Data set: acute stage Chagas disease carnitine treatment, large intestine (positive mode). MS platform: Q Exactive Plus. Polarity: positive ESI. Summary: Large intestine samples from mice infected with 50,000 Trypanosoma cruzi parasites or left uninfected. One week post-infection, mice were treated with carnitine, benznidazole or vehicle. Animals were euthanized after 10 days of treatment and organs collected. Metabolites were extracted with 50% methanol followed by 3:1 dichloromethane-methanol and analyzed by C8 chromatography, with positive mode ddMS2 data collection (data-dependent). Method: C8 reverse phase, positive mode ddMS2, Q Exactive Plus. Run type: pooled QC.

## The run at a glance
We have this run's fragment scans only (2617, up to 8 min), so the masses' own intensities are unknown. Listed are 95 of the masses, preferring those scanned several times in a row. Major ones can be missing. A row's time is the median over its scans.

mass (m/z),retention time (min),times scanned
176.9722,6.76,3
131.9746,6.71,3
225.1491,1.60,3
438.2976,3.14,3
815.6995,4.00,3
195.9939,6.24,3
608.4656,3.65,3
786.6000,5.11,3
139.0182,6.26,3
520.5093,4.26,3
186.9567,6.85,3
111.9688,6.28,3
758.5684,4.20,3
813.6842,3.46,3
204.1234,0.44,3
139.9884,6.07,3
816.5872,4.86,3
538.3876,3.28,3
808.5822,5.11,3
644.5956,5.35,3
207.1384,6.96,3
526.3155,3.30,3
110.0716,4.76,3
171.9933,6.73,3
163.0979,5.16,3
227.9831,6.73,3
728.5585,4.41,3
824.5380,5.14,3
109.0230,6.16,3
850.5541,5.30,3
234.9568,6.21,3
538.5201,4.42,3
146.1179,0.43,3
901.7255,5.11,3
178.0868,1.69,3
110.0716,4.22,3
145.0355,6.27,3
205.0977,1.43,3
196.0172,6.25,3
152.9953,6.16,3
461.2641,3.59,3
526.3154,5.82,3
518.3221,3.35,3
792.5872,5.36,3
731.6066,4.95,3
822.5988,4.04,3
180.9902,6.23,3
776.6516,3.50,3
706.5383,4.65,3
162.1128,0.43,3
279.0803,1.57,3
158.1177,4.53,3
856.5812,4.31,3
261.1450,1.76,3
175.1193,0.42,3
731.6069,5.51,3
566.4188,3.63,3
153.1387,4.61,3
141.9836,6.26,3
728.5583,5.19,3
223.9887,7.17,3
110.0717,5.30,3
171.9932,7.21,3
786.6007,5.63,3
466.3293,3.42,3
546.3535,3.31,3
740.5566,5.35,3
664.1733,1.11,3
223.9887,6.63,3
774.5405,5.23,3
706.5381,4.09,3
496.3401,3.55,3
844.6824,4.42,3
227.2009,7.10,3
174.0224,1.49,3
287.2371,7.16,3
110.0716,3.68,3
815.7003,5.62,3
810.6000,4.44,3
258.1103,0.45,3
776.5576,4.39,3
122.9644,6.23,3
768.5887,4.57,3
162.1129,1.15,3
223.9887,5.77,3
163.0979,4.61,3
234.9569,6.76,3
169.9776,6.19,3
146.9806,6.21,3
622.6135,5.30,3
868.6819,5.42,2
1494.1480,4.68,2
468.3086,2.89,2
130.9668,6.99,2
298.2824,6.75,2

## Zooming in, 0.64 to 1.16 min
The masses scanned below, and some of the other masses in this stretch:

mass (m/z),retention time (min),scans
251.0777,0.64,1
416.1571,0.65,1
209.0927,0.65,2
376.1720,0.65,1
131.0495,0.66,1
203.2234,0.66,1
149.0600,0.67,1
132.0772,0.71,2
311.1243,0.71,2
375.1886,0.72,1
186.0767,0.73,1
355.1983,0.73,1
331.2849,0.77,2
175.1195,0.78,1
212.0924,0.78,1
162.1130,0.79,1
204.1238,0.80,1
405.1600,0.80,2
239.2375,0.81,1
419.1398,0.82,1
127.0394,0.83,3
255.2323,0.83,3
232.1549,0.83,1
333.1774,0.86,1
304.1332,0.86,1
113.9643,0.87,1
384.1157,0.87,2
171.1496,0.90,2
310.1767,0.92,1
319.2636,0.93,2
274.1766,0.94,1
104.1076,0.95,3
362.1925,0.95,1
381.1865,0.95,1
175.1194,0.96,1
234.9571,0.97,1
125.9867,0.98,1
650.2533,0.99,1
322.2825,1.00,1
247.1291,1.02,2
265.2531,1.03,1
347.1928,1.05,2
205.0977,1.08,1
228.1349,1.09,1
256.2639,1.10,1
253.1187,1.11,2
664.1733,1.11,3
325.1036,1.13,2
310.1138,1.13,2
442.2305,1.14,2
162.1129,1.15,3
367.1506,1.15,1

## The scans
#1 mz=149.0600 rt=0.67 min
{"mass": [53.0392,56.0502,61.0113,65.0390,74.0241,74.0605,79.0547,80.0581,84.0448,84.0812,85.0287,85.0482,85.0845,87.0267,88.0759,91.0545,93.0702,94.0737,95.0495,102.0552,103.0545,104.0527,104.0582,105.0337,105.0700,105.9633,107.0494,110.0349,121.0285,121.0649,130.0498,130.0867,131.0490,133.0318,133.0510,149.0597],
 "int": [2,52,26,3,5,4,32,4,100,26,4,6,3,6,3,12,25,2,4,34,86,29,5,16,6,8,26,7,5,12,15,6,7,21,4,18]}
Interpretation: Neutral losses: CO to 121.0649, C2H2O to 107.0494, CH2O2 to 103.0545. Low-mass fragments fit 110.0349 C4H4N3O+, 107.0494 C7H7O+, 105.0700 C8H9+, 103.0545 C8H7+, 93.0702 C7H9+, 91.0545 C7H7+, 84.0812 C5H10N+, 79.0547 C6H7+, 56.0502 C3H6N+. Commonly read as 84.0812 (lysine or pipecolate immonium), though other structures fit.

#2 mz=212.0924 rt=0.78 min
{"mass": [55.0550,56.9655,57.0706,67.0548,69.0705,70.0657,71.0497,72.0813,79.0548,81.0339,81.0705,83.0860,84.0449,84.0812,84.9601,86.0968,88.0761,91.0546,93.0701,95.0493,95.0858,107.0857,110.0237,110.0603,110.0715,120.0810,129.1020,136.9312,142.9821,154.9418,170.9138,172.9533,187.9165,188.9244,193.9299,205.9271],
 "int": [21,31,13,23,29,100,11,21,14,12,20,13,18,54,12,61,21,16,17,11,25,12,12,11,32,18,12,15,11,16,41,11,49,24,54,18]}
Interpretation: Tentative composition C10H14NO4+. A better scan would help confirm this. Estimated probability 0.78.
Peak assignments:
55.0550 C4H7+
57.0706 C4H9+
67.0548 C5H7+
69.0705 C5H9+
70.0657 C4H8N+
71.0497 C4H7O+
72.0813 C4H10N+
79.0548 C6H7+
81.0339 C5H5O+
81.0705 C6H9+
83.0860 C6H11+
84.0449 C4H6NO+
84.0812 C5H10N+
88.0761 C4H10NO+
91.0546 C7H7+
93.0701 C7H9+
95.0493 C6H7O+
95.0858 C7H11+
107.0857 C8H11+
110.0237 C5H4NO2+
110.0603 C6H8NO+
120.0810 C8H10N+

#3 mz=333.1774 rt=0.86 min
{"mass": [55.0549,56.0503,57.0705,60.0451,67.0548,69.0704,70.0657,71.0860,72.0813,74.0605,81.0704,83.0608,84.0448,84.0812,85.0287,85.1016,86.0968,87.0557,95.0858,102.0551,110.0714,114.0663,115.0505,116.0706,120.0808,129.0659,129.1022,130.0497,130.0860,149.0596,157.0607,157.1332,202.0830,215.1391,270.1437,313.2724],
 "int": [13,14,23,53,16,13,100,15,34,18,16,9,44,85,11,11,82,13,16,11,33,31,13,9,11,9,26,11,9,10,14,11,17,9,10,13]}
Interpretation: Low-mass fragments fit 157.0607 C6H9N2O3+, 130.0497 C5H8NO3+, 129.0659 C5H9N2O2+, 120.0808 C8H10N+, 116.0706 C5H10NO2+, 115.0505 C4H7N2O2+, 114.0663 C4H8N3O+, 110.0714 C5H8N3+, 102.0551 C4H8NO2+, 95.0858 C7H11+, 87.0557 C3H7N2O+, 86.0968 C5H12N+, 85.1016 C6H13+, 85.0287 C4H5O2+, 84.0812 C5H10N+, 84.0448 C4H6NO+, 83.0608 C4H7N2+, 81.0704 C6H9+, 74.0605 C3H8NO+, 72.0813 C4H10N+, 71.0860 C5H11+, 70.0657 C4H8N+, 69.0704 C5H9+, 67.0548 C5H7+, 60.0451 C2H6NO+, 57.0705 C4H9+, 56.0503 C3H6N+, 55.0549 C4H7+. Commonly read as 110.0714 (histidine immonium), 86.0968 (leucine or isoleucine immonium), 84.0812 (lysine or pipecolate immonium), though other structures fit. Candidate ion formulas, none certain: C13H25N4O6+, score 0.28.

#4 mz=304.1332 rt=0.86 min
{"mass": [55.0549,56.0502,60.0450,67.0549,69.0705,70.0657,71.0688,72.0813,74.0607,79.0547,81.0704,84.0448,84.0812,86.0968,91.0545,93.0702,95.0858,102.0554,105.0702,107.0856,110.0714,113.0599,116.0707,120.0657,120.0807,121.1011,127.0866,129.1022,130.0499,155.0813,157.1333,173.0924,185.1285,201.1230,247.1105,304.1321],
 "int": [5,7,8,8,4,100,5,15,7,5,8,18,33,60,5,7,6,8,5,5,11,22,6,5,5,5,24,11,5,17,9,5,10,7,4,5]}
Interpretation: Candidate ion formulas, none certain: C20H18NO2+, score 0.65; C12H22N3O4S+, score 0.34. Top candidate: [M+H]+ of C20H17NO2. Under C20H18NO2+: fragments: 120.0807 C8H10N+, 116.0707 C5H10NO2+, 113.0599 C6H9O2+, 107.0856 C8H11+, 105.0702 C8H9+, 102.0554 C4H8NO2+, 95.0858 C7H11+, 93.0702 C7H9+, 91.0545 C7H7+, 84.0812 C5H10N+, 84.0448 C4H6NO+, 81.0704 C6H9+, 79.0547 C6H7+, 74.0607 C3H8NO+, 72.0813 C4H10N+, 70.0657 C4H8N+, 69.0705 C5H9+, 67.0549 C5H7+, 60.0450 C2H6NO+, 56.0502 C3H6N+, 55.0549 C4H7+.

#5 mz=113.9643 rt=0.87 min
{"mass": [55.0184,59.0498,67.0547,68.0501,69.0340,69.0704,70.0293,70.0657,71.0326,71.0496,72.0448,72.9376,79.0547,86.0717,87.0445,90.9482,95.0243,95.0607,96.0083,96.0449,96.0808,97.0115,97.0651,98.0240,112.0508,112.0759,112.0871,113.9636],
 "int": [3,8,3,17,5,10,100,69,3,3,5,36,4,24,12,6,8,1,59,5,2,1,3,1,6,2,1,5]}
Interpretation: Not annotated.

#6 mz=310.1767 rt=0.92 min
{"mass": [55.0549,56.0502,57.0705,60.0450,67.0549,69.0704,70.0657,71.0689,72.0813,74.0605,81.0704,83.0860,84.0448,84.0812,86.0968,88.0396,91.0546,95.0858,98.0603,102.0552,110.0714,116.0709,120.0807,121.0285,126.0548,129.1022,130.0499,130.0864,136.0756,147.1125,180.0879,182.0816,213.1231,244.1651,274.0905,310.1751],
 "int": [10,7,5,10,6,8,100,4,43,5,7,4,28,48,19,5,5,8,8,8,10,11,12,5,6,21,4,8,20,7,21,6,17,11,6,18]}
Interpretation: Tentatively Pro-Pro-Pro, O=C(O)C1CCCN1C(=O)C1CCCN1C(=O)C1CCCN1 or a related isomer (C15H23N3O4, [M+H]+). Estimated probability 0.64.
Peak assignments:
55.0549 C4H7+
56.0502 C3H6N+
57.0705 C4H9+
60.0450 C2H6NO+
67.0549 C5H7+
69.0704 C5H9+
70.0657 C4H8N+
72.0813 C4H10N+
74.0605 C3H8NO+
81.0704 C6H9+
83.0860 C6H11+
84.0448 C4H6NO+
84.0812 C5H10N+
86.0968 C5H12N+
88.0396 C3H6NO2+
91.0546 C7H7+
95.0858 C7H11+
98.0603 C5H8NO+
102.0552 C4H8NO2+
110.0714 C5H8N3+
116.0709 C5H10NO2+
120.0807 C8H10N+
121.0285 C7H5O2+
126.0548 C6H8NO2+
129.1022 C6H13N2O+
130.0499 C5H8NO3+
130.0864 C6H12NO2+
136.0756 C8H10NO+
147.1125 C6H15N2O2+
182.0816 C9H12NO3+
213.1231 C10H17N2O3+
244.1651 C11H22N3O3+
310.1751 C15H24N3O4+ (precursor)

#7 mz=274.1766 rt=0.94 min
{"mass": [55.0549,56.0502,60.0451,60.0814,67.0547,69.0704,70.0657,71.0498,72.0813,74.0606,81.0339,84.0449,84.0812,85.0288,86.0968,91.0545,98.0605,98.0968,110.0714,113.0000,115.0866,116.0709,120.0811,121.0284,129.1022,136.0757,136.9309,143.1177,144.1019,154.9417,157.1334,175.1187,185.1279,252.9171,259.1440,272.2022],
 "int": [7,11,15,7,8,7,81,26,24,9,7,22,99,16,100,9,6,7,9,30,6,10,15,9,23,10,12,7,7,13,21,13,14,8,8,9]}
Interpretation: Tentative composition C12H24N3O4+. Estimated probability 0.54.
Peak assignments:
55.0549 C4H7+
56.0502 C3H6N+
60.0451 C2H6NO+
60.0814 C3H10N+
67.0547 C5H7+
69.0704 C5H9+
70.0657 C4H8N+
71.0498 C4H7O+
72.0813 C4H10N+
74.0606 C3H8NO+
81.0339 C5H5O+
84.0449 C4H6NO+
84.0812 C5H10N+
85.0288 C4H5O2+
86.0968 C5H12N+
91.0545 C7H7+
98.0605 C5H8NO+
98.0968 C6H12N+
110.0714 C5H8N3+
115.0866 C5H11N2O+
116.0709 C5H10NO2+
120.0811 C8H10N+
121.0284 C7H5O2+
129.1022 C6H13N2O+
136.0757 C8H10NO+
143.1177 C7H15N2O+
144.1019 C7H14NO2+
157.1334 C8H17N2O+
185.1279 C9H17N2O2+

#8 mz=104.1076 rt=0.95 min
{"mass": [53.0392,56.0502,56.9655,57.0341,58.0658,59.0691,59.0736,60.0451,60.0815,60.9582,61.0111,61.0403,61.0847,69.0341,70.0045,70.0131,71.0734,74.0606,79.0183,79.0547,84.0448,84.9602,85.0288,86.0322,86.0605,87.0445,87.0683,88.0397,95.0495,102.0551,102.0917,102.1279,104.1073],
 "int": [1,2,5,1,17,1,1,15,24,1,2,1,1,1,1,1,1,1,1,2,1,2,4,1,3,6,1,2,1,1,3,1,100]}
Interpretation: Tentative composition C5H14NO+. Estimated probability 0.83.
Peak assignments:
56.0502 C3H6N+
57.0341 C3H5O+
58.0658 C3H8N+
60.0451 C2H6NO+
60.0815 C3H10N+
104.1073 C5H14NO+ (precursor)

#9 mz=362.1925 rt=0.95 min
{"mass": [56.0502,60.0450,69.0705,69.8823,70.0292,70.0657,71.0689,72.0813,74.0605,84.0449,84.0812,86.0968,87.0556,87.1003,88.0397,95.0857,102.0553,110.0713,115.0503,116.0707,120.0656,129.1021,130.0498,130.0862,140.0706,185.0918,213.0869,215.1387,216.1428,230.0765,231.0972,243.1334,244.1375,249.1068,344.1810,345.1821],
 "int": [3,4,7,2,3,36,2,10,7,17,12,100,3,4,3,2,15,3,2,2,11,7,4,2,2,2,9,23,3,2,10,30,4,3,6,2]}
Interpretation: Tentatively Ile-Glu-Thr, CCC(C)C(N)C(=O)NC(CCC(=O)O)C(=O)NC(C(=O)O)C(C)O or a related isomer (C15H27N3O7, [M+H]+). Estimated probability 0.52.
Peak assignments:
69.0705 C5H9+
70.0657 C4H8N+
72.0813 C4H10N+
74.0605 C3H8NO+
84.0449 C4H6NO+
84.0812 C5H10N+
86.0968 C5H12N+
102.0553 C4H8NO2+
120.0656 C4H10NO3+
129.1021 C6H13N2O+
130.0498 C5H8NO3+
213.0869 C9H13N2O4+
215.1387 C10H19N2O3+
231.0972 C9H15N2O5+
243.1334 C11H19N2O4+
344.1810 C15H26N3O6+
Structure candidates for C15H27N3O7 [M+H]+, most likely first:
Ile-Glu-Thr, CCC(C)C(N)C(=O)NC(CCC(=O)O)C(=O)NC(C(=O)O)C(C)O: 0.42
Leu-Glu-Thr, CC(C)CC(N)C(=O)NC(CCC(=O)O)C(=O)NC(C(=O)O)C(C)O: 0.07
not listed: 0.51

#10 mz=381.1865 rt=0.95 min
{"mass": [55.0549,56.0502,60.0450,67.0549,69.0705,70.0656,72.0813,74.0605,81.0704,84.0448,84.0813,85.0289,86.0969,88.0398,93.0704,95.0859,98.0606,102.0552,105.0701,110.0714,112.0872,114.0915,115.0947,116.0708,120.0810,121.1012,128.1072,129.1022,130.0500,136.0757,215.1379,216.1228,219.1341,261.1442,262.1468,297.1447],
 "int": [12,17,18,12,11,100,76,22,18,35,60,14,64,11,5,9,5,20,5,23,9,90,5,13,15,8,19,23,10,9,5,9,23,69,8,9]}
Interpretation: Neutral losses: C6H10O5 to 219.1341. Candidate ion formulas, none certain: C15H29N2O9+, score 0.52. Under C15H29N2O9+: fragment formulas: 297.1447 C14H21N2O5+, 261.1442 C11H21N2O5+, 219.1341 C9H19N2O4+, 216.1228 C10H18NO4+, 136.0757 C8H10NO+, 130.0500 C5H8NO3+, 129.1022 C6H13N2O+, 128.1072 C7H14NO+, 121.1012 C9H13+, 120.0810 C8H10N+, 116.0708 C5H10NO2+, 114.0915 C6H12NO+, 105.0701 C8H9+, 102.0552 C4H8NO2+, 98.0606 C5H8NO+, 95.0859 C7H11+, 93.0704 C7H9+, 88.0398 C3H6NO2+, 86.0969 C5H12N+, 85.0289 C4H5O2+, 84.0813 C5H10N+, 84.0448 C4H6NO+, 81.0704 C6H9+, 74.0605 C3H8NO+, 72.0813 C4H10N+, 70.0656 C4H8N+, 69.0705 C5H9+, 67.0549 C5H7+, 60.0450 C2H6NO+, 56.0502 C3H6N+, 55.0549 C4H7+.

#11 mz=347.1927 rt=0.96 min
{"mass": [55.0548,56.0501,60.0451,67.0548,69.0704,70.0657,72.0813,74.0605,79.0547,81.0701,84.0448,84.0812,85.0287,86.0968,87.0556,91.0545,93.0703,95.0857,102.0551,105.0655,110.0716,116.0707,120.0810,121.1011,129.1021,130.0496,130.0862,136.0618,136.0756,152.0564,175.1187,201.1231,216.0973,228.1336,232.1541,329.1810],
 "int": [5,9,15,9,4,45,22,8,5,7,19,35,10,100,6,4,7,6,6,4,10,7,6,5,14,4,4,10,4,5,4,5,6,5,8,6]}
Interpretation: C14H27N4O6+; most likely C14H26N4O6 as [M+H]+. No structure assigned. Estimated probability 0.90.
Peak assignments:
55.0548 C4H7+
56.0501 C3H6N+
60.0451 C2H6NO+
67.0548 C5H7+
69.0704 C5H9+
70.0657 C4H8N+
72.0813 C4H10N+
74.0605 C3H8NO+
79.0547 C6H7+
81.0701 C6H9+
84.0448 C4H6NO+
84.0812 C5H10N+
85.0287 C4H5O2+
86.0968 C5H12N+
87.0556 C3H7N2O+
93.0703 C7H9+
95.0857 C7H11+
102.0551 C4H8NO2+
110.0716 C5H8N3+
116.0707 C5H10NO2+
120.0810 C8H10N+
121.1011 C9H13+
129.1021 C6H13N2O+
130.0496 C5H8NO3+
130.0862 C6H12NO2+
136.0756 C8H10NO+
152.0564 C4H10NO5+
201.1231 C9H17N2O3+
232.1541 C11H22NO4+

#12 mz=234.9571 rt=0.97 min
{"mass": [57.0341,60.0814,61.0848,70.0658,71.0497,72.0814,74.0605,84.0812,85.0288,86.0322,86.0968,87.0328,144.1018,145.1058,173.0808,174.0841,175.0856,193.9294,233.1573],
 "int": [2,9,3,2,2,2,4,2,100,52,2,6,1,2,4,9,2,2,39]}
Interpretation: Likely inorganic or metal-containing ion. A better scan would help confirm this. Estimated probability 0.78.

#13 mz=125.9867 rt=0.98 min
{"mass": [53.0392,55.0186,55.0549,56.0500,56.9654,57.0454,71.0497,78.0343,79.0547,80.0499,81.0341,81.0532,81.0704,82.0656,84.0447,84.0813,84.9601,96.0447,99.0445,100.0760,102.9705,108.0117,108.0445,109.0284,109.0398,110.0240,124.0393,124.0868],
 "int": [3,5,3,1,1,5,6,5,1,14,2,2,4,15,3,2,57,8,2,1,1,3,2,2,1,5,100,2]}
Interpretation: Unassigned.

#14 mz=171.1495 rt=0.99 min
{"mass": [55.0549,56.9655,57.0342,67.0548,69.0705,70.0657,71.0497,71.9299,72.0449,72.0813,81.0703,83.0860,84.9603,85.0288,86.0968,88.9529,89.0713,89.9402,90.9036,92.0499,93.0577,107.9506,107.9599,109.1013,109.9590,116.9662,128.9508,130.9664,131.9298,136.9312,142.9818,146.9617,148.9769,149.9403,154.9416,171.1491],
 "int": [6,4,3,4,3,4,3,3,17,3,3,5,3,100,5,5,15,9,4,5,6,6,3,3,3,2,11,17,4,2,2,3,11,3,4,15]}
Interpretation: Tentative composition C9H19N2O+. A better scan would help confirm this. Much of the strong signal is not assigned to this ion.

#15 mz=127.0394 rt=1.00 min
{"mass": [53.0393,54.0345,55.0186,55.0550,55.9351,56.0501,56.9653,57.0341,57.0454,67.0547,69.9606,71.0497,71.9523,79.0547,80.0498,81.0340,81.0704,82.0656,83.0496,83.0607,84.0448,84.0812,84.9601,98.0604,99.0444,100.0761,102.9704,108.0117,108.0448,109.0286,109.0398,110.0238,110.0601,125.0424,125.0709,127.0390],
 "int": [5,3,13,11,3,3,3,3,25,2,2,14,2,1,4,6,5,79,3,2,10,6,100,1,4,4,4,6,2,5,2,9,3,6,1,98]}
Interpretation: Tentative composition C6H7O3+. A better scan would help confirm this. Much of the strong signal is not assigned to this ion.

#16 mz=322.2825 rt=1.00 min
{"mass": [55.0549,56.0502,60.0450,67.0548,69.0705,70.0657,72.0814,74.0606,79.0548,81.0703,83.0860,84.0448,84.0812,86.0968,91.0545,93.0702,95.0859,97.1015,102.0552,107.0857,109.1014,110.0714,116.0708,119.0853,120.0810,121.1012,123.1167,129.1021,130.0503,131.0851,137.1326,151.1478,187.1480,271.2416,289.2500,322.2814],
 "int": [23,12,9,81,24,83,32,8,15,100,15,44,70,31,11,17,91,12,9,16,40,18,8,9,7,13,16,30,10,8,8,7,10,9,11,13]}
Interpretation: Low-mass fragments fit 121.1012 C9H13+, 120.0810 C8H10N+, 119.0853 C9H11+, 116.0708 C5H10NO2+, 110.0714 C5H8N3+, 109.1014 C8H13+, 107.0857 C8H11+, 102.0552 C4H8NO2+, 97.1015 C7H13+, 95.0859 C7H11+, 93.0702 C7H9+, 91.0545 C7H7+, 86.0968 C5H12N+, 84.0812 C5H10N+, 84.0448 C4H6NO+, 83.0860 C6H11+, 81.0703 C6H9+, 79.0548 C6H7+, 74.0606 C3H8NO+, 72.0814 C4H10N+, 70.0657 C4H8N+, 69.0705 C5H9+, 67.0548 C5H7+, 60.0450 C2H6NO+, 56.0502 C3H6N+, 55.0549 C4H7+. Commonly read as 110.0714 (histidine immonium), 86.0968 (leucine or isoleucine immonium), 84.0812 (lysine or pipecolate immonium), though other structures fit.

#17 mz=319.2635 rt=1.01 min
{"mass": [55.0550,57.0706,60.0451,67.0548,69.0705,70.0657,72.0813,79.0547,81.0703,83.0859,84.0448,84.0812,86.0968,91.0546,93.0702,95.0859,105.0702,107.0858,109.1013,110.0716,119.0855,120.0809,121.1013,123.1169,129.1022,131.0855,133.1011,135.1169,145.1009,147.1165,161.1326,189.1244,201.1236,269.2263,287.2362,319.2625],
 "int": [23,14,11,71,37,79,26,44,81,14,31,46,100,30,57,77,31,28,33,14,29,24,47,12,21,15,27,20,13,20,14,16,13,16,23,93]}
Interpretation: Low-mass fragments fit 161.1326 C12H17+, 147.1165 C11H15+, 145.1009 C11H13+, 135.1169 C10H15+, 133.1011 C10H13+, 131.0855 C10H11+, 123.1169 C9H15+, 121.1013 C9H13+, 119.0855 C9H11+, 110.0716 C5H8N3+, 109.1013 C8H13+, 107.0858 C8H11+, 105.0702 C8H9+, 95.0859 C7H11+, 93.0702 C7H9+, 91.0546 C7H7+, 86.0968 C5H12N+, 84.0812 C5H10N+, 84.0448 C4H6NO+, 83.0859 C6H11+, 81.0703 C6H9+, 79.0547 C6H7+, 72.0813 C4H10N+, 70.0657 C4H8N+, 69.0705 C5H9+, 67.0548 C5H7+, 60.0451 C2H6NO+, 57.0706 C4H9+, 55.0550 C4H7+. Commonly read as 91.0546 (benzyl or tropylium), 86.0968 (leucine or isoleucine immonium), 84.0812 (lysine or pipecolate immonium), though other structures fit.

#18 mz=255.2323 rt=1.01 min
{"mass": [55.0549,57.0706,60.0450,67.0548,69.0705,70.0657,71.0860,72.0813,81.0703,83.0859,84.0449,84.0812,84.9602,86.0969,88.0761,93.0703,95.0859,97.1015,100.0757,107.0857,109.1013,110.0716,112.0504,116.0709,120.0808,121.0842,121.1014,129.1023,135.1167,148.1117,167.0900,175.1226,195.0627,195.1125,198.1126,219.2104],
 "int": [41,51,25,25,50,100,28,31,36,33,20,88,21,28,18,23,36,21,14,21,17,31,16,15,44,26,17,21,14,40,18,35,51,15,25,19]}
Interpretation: Neutral losses: 2 H2O to 219.2104. Low-mass fragments fit 109.1013 C8H13+, 97.1015 C7H13+, 95.0859 C7H11+, 83.0859 C6H11+, 81.0703 C6H9+, 71.0860 C5H11+, 69.0705 C5H9+, 67.0548 C5H7+, 57.0706 C4H9+, 55.0549 C4H7+.

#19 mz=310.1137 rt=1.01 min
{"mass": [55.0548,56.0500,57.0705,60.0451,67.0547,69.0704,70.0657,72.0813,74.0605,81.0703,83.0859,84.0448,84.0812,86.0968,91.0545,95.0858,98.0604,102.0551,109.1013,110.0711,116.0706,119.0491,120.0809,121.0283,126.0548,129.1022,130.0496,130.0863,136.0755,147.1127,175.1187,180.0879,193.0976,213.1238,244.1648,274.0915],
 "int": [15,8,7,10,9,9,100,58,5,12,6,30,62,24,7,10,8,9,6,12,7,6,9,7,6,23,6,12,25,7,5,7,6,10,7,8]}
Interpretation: Tentatively N-acetylneuraminate, CC(=O)NC1C(O)CC(O)(C(=O)O)OC1C(O)C(O)CO (C11H19NO9, [M+H]+). Estimated probability 0.66.
Peak assignments:
55.0548 C4H7+
56.0500 C3H6N+
57.0705 C4H9+
60.0451 C2H6NO+
67.0547 C5H7+
69.0704 C5H9+
70.0657 C4H8N+
72.0813 C4H10N+
74.0605 C3H8NO+
81.0703 C6H9+
83.0859 C6H11+
84.0448 C4H6NO+
84.0812 C5H10N+
86.0968 C5H12N+
91.0545 C7H7+
95.0858 C7H11+
98.0604 C5H8NO+
102.0551 C4H8NO2+
109.1013 C8H13+
116.0706 C5H10NO2+
119.0491 C8H7O+
120.0809 C8H10N+
121.0283 C7H5O2+
126.0548 C6H8NO2+
130.0496 C5H8NO3+
130.0863 C6H12NO2+
136.0755 C8H10NO+
180.0879 C6H14NO5+
274.0915 C11H16NO7+
Structure candidates for C11H19NO9 [M+H]+, most likely first:
N-acetylneuraminate, CC(=O)NC1C(O)CC(O)(C(=O)O)OC1C(O)C(O)CO: 0.66
Aceneuramic acid, CC(=O)NC(C(O)CC(=O)C(=O)O)C(O)C(O)C(O)CO: 0.09
not listed: 0.25

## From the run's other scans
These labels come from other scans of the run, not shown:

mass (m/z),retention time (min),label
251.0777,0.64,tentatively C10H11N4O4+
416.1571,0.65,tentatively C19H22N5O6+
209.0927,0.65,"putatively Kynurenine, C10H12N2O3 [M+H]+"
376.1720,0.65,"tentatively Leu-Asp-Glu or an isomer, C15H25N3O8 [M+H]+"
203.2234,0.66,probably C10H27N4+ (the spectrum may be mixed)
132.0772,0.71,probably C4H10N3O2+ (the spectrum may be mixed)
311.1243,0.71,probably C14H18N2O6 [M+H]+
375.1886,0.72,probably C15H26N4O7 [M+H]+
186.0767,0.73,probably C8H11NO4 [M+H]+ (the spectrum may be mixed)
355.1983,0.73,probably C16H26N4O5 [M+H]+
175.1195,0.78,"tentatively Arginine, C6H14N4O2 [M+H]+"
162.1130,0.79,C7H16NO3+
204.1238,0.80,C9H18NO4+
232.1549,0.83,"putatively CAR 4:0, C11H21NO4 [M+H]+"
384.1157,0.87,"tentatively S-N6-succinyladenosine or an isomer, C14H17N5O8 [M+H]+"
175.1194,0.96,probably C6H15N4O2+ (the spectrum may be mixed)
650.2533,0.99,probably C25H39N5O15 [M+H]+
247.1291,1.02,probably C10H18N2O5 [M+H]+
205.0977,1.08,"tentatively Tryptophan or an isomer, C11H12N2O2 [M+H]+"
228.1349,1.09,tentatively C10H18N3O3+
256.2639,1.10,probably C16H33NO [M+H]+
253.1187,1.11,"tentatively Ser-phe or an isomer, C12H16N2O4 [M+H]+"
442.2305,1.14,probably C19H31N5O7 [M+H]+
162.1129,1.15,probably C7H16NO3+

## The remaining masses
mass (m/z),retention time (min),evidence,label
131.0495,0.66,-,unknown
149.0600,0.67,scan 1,unknown
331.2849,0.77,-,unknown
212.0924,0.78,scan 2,tentatively C10H14NO4+
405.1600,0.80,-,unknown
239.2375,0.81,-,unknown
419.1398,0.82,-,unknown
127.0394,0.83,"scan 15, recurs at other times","tentatively C6H7O3+ (the spectrum may be mixed) (perhaps background, or a peak's tail)"
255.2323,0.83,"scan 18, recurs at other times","unknown (perhaps background, or a peak's tail)"
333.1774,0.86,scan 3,unknown
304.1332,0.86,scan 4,unknown
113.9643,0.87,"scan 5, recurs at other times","unknown (perhaps background, or a peak's tail)"
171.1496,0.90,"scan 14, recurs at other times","tentatively C9H19N2O+ (the spectrum may be mixed) (perhaps background, or a peak's tail)"
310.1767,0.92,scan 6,"tentatively Pro-Pro-Pro or an isomer, C15H23N3O4 [M+H]+"
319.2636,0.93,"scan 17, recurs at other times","unknown (perhaps background, or a peak's tail)"
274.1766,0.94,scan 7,tentatively C12H24N3O4+
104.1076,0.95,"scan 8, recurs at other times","tentatively C5H14NO+ (perhaps background, or a peak's tail)"
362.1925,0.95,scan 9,"tentatively Ile-Glu-Thr or an isomer, C15H27N3O7 [M+H]+"
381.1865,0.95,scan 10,unknown
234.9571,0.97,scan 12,probably an inorganic or metal-containing ion
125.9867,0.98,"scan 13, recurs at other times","unknown (perhaps background, or a peak's tail)"
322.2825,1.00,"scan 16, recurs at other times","unknown (perhaps background, or a peak's tail)"
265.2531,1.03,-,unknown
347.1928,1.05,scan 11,probably C14H26N4O6 [M+H]+
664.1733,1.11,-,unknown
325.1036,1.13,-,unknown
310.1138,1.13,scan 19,"tentatively N-acetylneuraminate, C11H19NO9 [M+H]+"
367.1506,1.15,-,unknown